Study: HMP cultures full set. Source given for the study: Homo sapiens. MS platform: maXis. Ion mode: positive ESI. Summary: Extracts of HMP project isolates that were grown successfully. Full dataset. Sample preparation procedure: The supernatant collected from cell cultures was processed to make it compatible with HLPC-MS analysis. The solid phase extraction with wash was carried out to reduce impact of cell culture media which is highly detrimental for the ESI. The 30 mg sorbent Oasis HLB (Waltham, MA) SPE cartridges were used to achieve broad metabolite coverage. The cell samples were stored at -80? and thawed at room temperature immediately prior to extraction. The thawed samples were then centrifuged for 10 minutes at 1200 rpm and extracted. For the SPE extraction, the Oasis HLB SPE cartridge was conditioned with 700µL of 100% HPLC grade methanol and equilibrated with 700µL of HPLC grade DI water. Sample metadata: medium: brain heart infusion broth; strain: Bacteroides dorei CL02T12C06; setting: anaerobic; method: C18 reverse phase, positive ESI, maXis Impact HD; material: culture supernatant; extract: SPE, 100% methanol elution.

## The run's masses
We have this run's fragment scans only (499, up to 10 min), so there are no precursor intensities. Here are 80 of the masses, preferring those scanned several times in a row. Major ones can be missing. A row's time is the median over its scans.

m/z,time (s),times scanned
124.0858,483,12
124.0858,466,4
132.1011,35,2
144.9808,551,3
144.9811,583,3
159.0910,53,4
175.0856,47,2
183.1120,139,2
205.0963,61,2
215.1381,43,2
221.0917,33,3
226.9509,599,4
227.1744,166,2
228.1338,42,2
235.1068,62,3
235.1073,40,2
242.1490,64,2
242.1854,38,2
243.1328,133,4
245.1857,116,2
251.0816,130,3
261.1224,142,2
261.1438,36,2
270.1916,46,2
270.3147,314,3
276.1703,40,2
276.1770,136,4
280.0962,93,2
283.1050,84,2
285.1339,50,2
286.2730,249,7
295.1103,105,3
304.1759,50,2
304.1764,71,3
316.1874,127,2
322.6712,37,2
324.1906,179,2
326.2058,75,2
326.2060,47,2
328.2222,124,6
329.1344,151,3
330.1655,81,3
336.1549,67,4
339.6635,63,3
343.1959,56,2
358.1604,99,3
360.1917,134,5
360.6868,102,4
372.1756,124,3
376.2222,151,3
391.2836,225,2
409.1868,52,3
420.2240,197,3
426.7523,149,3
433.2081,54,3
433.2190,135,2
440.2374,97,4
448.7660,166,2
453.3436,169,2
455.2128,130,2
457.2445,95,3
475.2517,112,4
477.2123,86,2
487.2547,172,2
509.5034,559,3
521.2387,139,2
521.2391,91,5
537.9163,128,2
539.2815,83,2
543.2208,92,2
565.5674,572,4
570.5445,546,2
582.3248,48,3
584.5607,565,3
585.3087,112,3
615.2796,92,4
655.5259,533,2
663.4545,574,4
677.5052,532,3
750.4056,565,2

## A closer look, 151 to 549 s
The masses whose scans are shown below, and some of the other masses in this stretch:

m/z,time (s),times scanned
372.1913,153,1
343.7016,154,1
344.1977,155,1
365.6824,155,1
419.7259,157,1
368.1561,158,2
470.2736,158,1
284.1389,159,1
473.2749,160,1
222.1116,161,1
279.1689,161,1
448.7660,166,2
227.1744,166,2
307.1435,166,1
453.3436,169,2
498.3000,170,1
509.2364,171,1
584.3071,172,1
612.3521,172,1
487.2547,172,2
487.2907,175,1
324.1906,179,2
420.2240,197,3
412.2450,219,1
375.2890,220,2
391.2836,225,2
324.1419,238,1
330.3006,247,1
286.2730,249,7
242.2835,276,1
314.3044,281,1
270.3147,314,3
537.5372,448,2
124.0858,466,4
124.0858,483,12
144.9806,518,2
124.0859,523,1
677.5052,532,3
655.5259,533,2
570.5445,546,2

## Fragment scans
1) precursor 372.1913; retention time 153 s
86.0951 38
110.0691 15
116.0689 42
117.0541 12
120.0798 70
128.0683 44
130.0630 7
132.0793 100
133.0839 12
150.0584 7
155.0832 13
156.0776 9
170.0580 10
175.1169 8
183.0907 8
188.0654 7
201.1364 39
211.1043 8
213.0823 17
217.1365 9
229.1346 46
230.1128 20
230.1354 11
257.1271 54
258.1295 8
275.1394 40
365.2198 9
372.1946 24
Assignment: Likely formula C20H25N3O4 ([M+H]+, ion C20H26N3O4+).
Peaks: 86.0951 C5H12N+ | 117.0541 C5H9O3+ | 120.0798 C8H10N+ | 132.0793 C9H10N+ | 170.0580 C8H10O4+• | 183.0907 C12H11N2+ | 188.0654 C6H10N3O4+ | 229.1346 C14H17N2O+ | 230.1128 C9H16N3O4+ | 257.1271 C15H17N2O2+ | 275.1394 C15H19N2O3+ (loss of C5H7NO) | 372.1946 C20H26N3O4+ precursor

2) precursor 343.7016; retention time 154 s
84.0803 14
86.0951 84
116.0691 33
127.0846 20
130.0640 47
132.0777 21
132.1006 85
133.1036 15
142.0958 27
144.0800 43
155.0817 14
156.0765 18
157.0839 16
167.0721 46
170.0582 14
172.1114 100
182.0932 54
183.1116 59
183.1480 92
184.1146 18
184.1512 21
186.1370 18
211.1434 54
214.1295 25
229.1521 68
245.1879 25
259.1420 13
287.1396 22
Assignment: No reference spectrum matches. No confident formula. Low-mass fragments fit 116.0691 C5H10NO2+, 86.0951 C5H12N+, 84.0803 C5H10N+. Often a marker: 86.0951 (leucine or isoleucine immonium); isomers are possible.

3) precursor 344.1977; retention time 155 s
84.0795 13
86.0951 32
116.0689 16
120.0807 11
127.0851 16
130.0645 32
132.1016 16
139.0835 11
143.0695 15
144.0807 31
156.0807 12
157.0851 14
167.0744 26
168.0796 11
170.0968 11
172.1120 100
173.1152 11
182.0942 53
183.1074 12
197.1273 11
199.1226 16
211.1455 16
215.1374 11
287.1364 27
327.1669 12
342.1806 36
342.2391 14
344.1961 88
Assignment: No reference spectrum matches. Candidate ion formulas, none certain: C19H26N3O3+ 0.14. Low-mass fragments fit 172.1120 C12H14N+, 170.0968 C12H12N+, 156.0807 C11H10N+, 144.0807 C10H10N+, 130.0645 C9H8N+, 120.0807 C8H10N+, 86.0951 C5H12N+, 84.0795 C5H10N+. Often a marker: 130.0645 (indole methylene), 86.0951 (leucine or isoleucine immonium); isomers are possible.

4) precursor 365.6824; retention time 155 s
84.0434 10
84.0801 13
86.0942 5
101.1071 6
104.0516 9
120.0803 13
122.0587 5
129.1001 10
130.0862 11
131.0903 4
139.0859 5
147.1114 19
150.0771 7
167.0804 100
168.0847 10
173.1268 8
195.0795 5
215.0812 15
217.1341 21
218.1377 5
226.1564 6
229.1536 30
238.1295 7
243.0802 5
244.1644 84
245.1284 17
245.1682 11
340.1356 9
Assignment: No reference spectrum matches. No confident formula. Low-mass fragments fit 147.1114 C6H15N2O2+, 120.0803 C8H10N+, 101.1071 C5H13N2+, 84.0801 C5H10N+.

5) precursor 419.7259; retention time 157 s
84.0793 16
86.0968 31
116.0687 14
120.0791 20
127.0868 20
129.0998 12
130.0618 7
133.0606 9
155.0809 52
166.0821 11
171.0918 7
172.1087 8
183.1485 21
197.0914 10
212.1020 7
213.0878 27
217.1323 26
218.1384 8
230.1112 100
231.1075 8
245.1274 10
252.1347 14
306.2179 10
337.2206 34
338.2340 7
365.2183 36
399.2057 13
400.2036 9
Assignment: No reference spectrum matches. No confident formula. Low-mass fragments fit 127.0868 C6H11N2O+, 86.0968 C5H12N+. Often a marker: 86.0968 (leucine or isoleucine immonium); isomers are possible.

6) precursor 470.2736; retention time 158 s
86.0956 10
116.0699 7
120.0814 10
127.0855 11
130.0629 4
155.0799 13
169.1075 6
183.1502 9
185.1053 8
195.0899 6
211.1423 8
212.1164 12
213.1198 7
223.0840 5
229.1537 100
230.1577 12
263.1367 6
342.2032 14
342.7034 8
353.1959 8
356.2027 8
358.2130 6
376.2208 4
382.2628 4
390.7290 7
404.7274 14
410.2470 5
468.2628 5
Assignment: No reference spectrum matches. No confident formula. Low-mass fragments fit 120.0814 C8H10N+, 116.0699 C5H10NO2+, 86.0956 C5H12N+.

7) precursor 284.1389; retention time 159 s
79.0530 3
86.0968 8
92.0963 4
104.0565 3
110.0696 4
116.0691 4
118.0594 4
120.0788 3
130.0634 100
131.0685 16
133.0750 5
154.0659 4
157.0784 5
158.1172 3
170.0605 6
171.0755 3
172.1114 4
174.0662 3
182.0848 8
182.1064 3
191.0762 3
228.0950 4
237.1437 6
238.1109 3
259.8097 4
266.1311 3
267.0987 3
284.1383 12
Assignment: Composition C16H18N3O2+; not identified further. This scan alone may not settle the call. Some main peaks are unassigned, so the spectrum may be mixed.

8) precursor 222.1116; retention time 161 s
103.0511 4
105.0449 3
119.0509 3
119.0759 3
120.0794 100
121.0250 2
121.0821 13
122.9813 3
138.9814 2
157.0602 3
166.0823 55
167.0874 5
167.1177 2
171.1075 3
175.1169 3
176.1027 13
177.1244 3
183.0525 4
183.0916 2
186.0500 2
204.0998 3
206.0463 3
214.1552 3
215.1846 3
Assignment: Best ion formula, uncertain: C12H16NO3+. The call may need more than this one scan.
Peaks: 120.0794 C8H10N+
Chance of each structure for C12H15NO3 [M+H]+: 3-phenyl-2-(propanoylamino)propanoic acid, CCC(=O)NC(Cc1ccccc1)C(=O)O 0.47 | other 0.53

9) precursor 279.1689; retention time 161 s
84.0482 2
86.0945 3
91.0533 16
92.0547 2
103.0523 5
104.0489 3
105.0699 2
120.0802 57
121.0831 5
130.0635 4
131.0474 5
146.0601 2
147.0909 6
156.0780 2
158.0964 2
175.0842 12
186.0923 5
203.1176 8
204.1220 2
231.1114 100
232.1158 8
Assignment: Tentatively H-Leu-Phe-OH, CC(C)CC(N)C(=O)NC(Cc1ccccc1)C(=O)O or a related isomer (C15H22N2O3, [M+H]+).
Peaks: 91.0533 C7H7+ | 120.0802 C8H10N+ | 130.0635 C9H8N+ | 147.0909 C9H11N2+ | 203.1176 C12H15N2O+ (loss of C3H8O2) | 231.1114 C13H15N2O2+
Chance of each structure for C15H22N2O3 [M+H]+: H-Leu-Phe-OH, CC(C)CC(N)C(=O)NC(Cc1ccccc1)C(=O)O 0.22 | other 0.78

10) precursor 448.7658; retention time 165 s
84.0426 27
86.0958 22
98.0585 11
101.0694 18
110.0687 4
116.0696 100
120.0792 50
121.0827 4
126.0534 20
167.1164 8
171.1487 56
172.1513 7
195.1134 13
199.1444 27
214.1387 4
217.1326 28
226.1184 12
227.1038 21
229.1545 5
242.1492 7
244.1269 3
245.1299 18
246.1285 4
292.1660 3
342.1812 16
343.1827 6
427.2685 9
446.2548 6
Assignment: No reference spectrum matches. No confident formula. Low-mass fragments fit 116.0696 C5H10NO2+, 101.0694 C4H9N2O+, 86.0958 C5H12N+. Often a marker: 86.0958 (leucine or isoleucine immonium); isomers are possible.

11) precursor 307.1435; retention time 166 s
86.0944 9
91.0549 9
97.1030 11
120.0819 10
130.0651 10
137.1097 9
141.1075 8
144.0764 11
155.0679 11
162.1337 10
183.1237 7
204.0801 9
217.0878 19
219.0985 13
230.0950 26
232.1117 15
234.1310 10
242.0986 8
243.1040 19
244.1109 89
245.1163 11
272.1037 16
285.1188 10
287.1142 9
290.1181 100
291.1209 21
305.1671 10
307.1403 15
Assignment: Likely formula C19H18N2O2 ([M+H]+, ion C19H19N2O2+).
Peaks: 91.0549 C7H7+ | 130.0651 C9H8N+ | 204.0801 C15H10N+ | 217.0878 C16H11N+• | 230.0950 C17H12N+ (loss of C2H7NO2) | 232.1117 C17H14N+ (loss of C2H5NO2) | 243.1040 C18H13N+• | 244.1109 C18H14N+ (loss of CH5NO2) | 290.1181 C19H16NO2+ (loss of NH3) | 307.1403 C19H19N2O2+ precursor

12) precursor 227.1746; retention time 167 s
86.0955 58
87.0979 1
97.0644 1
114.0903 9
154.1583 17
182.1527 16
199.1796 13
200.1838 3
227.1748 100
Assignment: Tentatively Cyclo(L-leucyl-leucyl), CC(C)CC1NC(=O)C(CC(C)C)NC1=O or a related isomer (C12H22N2O2, [M+H]+).
Peaks: 86.0955 C5H12N+ | 114.0903 C6H12NO+ | 154.1583 C10H20N+ (loss of C2H3NO2) | 182.1527 C11H20NO+ (loss of CH3NO) | 199.1796 C11H23N2O+ (loss of CO) | 227.1748 C12H23N2O2+ precursor

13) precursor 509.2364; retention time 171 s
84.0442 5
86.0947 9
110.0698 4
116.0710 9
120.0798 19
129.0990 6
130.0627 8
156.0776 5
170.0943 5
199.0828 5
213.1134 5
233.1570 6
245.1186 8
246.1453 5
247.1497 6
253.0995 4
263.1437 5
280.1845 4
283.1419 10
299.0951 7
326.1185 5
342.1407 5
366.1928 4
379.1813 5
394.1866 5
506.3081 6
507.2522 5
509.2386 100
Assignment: Likely formula C25H34N4O6 ([M+Na]+, ion C25H34N4NaO6+). This ion alone may not settle the call.
Peaks: 84.0442 C4H6NO+ | 116.0710 C5H10NO2+ | 120.0798 C8H10N+ | 130.0627 C7H9NNa+ | 156.0776 C9H11NNa+ | 170.0943 C10H13NNa+ | 213.1134 C12H13N4+ | 263.1437 C19H19O+ | 280.1845 C11H26N3O5+ | 299.0951 C9H16N4NaO6+ | 342.1407 C16H21N3NaO4+ | 379.1813 C17H28N2NaO6+ | 509.2386 C25H34N4NaO6+ precursor

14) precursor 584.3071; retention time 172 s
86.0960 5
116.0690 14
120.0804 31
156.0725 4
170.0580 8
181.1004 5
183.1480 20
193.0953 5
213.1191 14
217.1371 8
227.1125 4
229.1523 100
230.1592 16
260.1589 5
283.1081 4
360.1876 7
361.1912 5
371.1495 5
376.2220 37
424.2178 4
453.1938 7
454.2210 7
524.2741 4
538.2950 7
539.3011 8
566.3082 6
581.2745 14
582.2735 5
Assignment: Likely formula C30H41N5O7 ([M+H]+, ion C30H42N5O7+). This scan alone may not settle the call.
Peaks: 86.0960 C5H12N+ | 120.0804 C8H10N+ | 181.1004 C14H13+ | 183.1480 C10H19N2O+ | 213.1191 C5H17N4O5+ | 230.1592 C9H20N5O2+ | 260.1589 C11H22N3O4+ | 283.1081 C16H15N2O3+ | 360.1876 C14H26N5O6+ | 361.1912 C23H25N2O2+ | 371.1495 C21H23O6+ | 376.2220 C20H30N3O4+ | 424.2178 C19H30N5O6+ | 453.1938 C27H25N4O3+ | 524.2741 C29H38N3O6+ (loss of CH4N2O)

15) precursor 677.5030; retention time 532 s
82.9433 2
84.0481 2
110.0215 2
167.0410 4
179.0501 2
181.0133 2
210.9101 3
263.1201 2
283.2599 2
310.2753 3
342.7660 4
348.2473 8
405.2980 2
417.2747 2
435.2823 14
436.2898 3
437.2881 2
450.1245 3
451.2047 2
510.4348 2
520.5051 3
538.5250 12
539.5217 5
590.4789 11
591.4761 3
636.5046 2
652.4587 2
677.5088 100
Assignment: Likely formula C37H70N2O7 ([M+Na]+, ion C37H70N2NaO7+). Likely class: Carboxylic acids and derivatives. This scan alone may not settle the call.
Peaks: 110.0215 C3H5NNaO2+ | 167.0410 C5H8N2NaO3+ | 181.0133 C8H5O5+ | 263.1201 C8H20N2NaO6+ | 310.2753 C19H36NO2+ | 348.2473 C19H35NNaO3+ | 435.2823 C22H40N2NaO5+ | 590.4789 C36H64NO5+ | 677.5088 C37H70N2NaO7+ precursor
Chance of each structure for C37H70N2O7 [M+Na]+: CC(C)CCCCCCCCCCCC(=O)OC(CCCCCCCCCCCC(C)C)CC(=O)NCC(=O)NC(CO)C(=O)O 0.39 | NAGlySer 15:0/17:0, CCCCCCCCCCCCCCC(=O)OC(CCCCCCCC)CCCCCCCC(=O)NCC(=O)NC(CO)C(=O)O 0.06 | CCCC(C)CCCCCCCCCC(CC(=O)NCC(=O)NC(CO)C(=O)O)OC(=O)CCCCCCCCCCCC(C)C 0.04 | other 0.51

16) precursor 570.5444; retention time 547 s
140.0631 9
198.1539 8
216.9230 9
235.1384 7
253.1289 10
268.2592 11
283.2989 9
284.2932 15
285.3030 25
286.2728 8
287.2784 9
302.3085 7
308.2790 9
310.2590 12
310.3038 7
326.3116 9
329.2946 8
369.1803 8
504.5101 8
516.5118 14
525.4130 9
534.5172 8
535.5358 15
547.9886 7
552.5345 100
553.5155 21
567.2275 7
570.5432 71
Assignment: Likely formula C35H71NO4 ([M+H]+, ion C35H72NO4+).
Peaks: 283.2989 C19H39O+ | 284.2932 C18H38NO+ | 286.2728 C17H36NO2+ | 504.5101 C34H66NO+ | 516.5118 C35H66NO+ (loss of 3 H2O) | 552.5345 C35H70NO3+ (loss of H2O) | 553.5155 C35H69O4+ (loss of NH3) | 570.5432 C35H72NO4+ precursor

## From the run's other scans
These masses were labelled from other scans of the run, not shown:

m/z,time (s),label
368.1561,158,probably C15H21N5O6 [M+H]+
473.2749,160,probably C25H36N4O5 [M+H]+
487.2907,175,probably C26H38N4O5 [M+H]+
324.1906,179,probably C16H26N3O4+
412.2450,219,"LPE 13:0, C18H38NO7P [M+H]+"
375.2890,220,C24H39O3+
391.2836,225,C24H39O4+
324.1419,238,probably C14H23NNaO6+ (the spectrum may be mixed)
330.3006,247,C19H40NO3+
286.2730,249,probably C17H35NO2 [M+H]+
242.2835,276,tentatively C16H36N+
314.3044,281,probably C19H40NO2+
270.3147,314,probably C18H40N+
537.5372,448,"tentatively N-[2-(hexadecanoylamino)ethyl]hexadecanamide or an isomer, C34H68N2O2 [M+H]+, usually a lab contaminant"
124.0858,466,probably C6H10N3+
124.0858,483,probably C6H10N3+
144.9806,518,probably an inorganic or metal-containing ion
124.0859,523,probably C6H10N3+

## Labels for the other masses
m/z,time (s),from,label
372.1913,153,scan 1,probably C20H25N3O4 [M+H]+
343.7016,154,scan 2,unknown
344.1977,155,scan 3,unknown
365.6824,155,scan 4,unknown
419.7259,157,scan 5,unknown
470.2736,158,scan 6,unknown
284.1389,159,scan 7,probably C16H18N3O2+ (the spectrum may be mixed)
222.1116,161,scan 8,tentatively C12H16NO3+
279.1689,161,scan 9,"tentatively H-Leu-Phe-OH or an isomer, C15H22N2O3 [M+H]+"
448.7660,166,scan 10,unknown
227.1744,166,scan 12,"tentatively Cyclo(L-leucyl-leucyl) or an isomer, C12H22N2O2 [M+H]+"
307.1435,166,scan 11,probably C19H18N2O2 [M+H]+
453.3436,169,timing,probably [2M+H]+ of the molecule that gives 227.1744 (tentatively Cyclo(L-leucyl-leucyl) or an isomer)
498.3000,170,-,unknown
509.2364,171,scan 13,probably C25H34N4O6 [M+Na]+
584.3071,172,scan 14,probably C30H41N5O7 [M+H]+
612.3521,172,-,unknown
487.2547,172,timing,probably [M+H]+ of the molecule that gives 509.2364 (C25H34N4O6)
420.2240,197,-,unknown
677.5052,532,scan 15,probably C37H70N2O7 [M+Na]+
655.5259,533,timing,probably [M+H]+ of the molecule that gives 677.5052 (C37H70N2O7)
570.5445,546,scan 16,probably C35H71NO4 [M+H]+

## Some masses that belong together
- At 166 s, 2 masses probably come from one molecule, tentatively Cyclo(L-leucyl-leucyl) or an isomer (C12H22N2O2): 227.1744 [M+H]+ and 453.3436 [2M+H]+.
- At 171 s, 2 masses probably come from one molecule, C25H34N4O6: 509.2364 [M+Na]+ and 487.2547 [M+H]+.
- At 532 s, 2 masses probably come from one molecule, C37H70N2O7: 677.5052 [M+Na]+ and 655.5259 [M+H]+.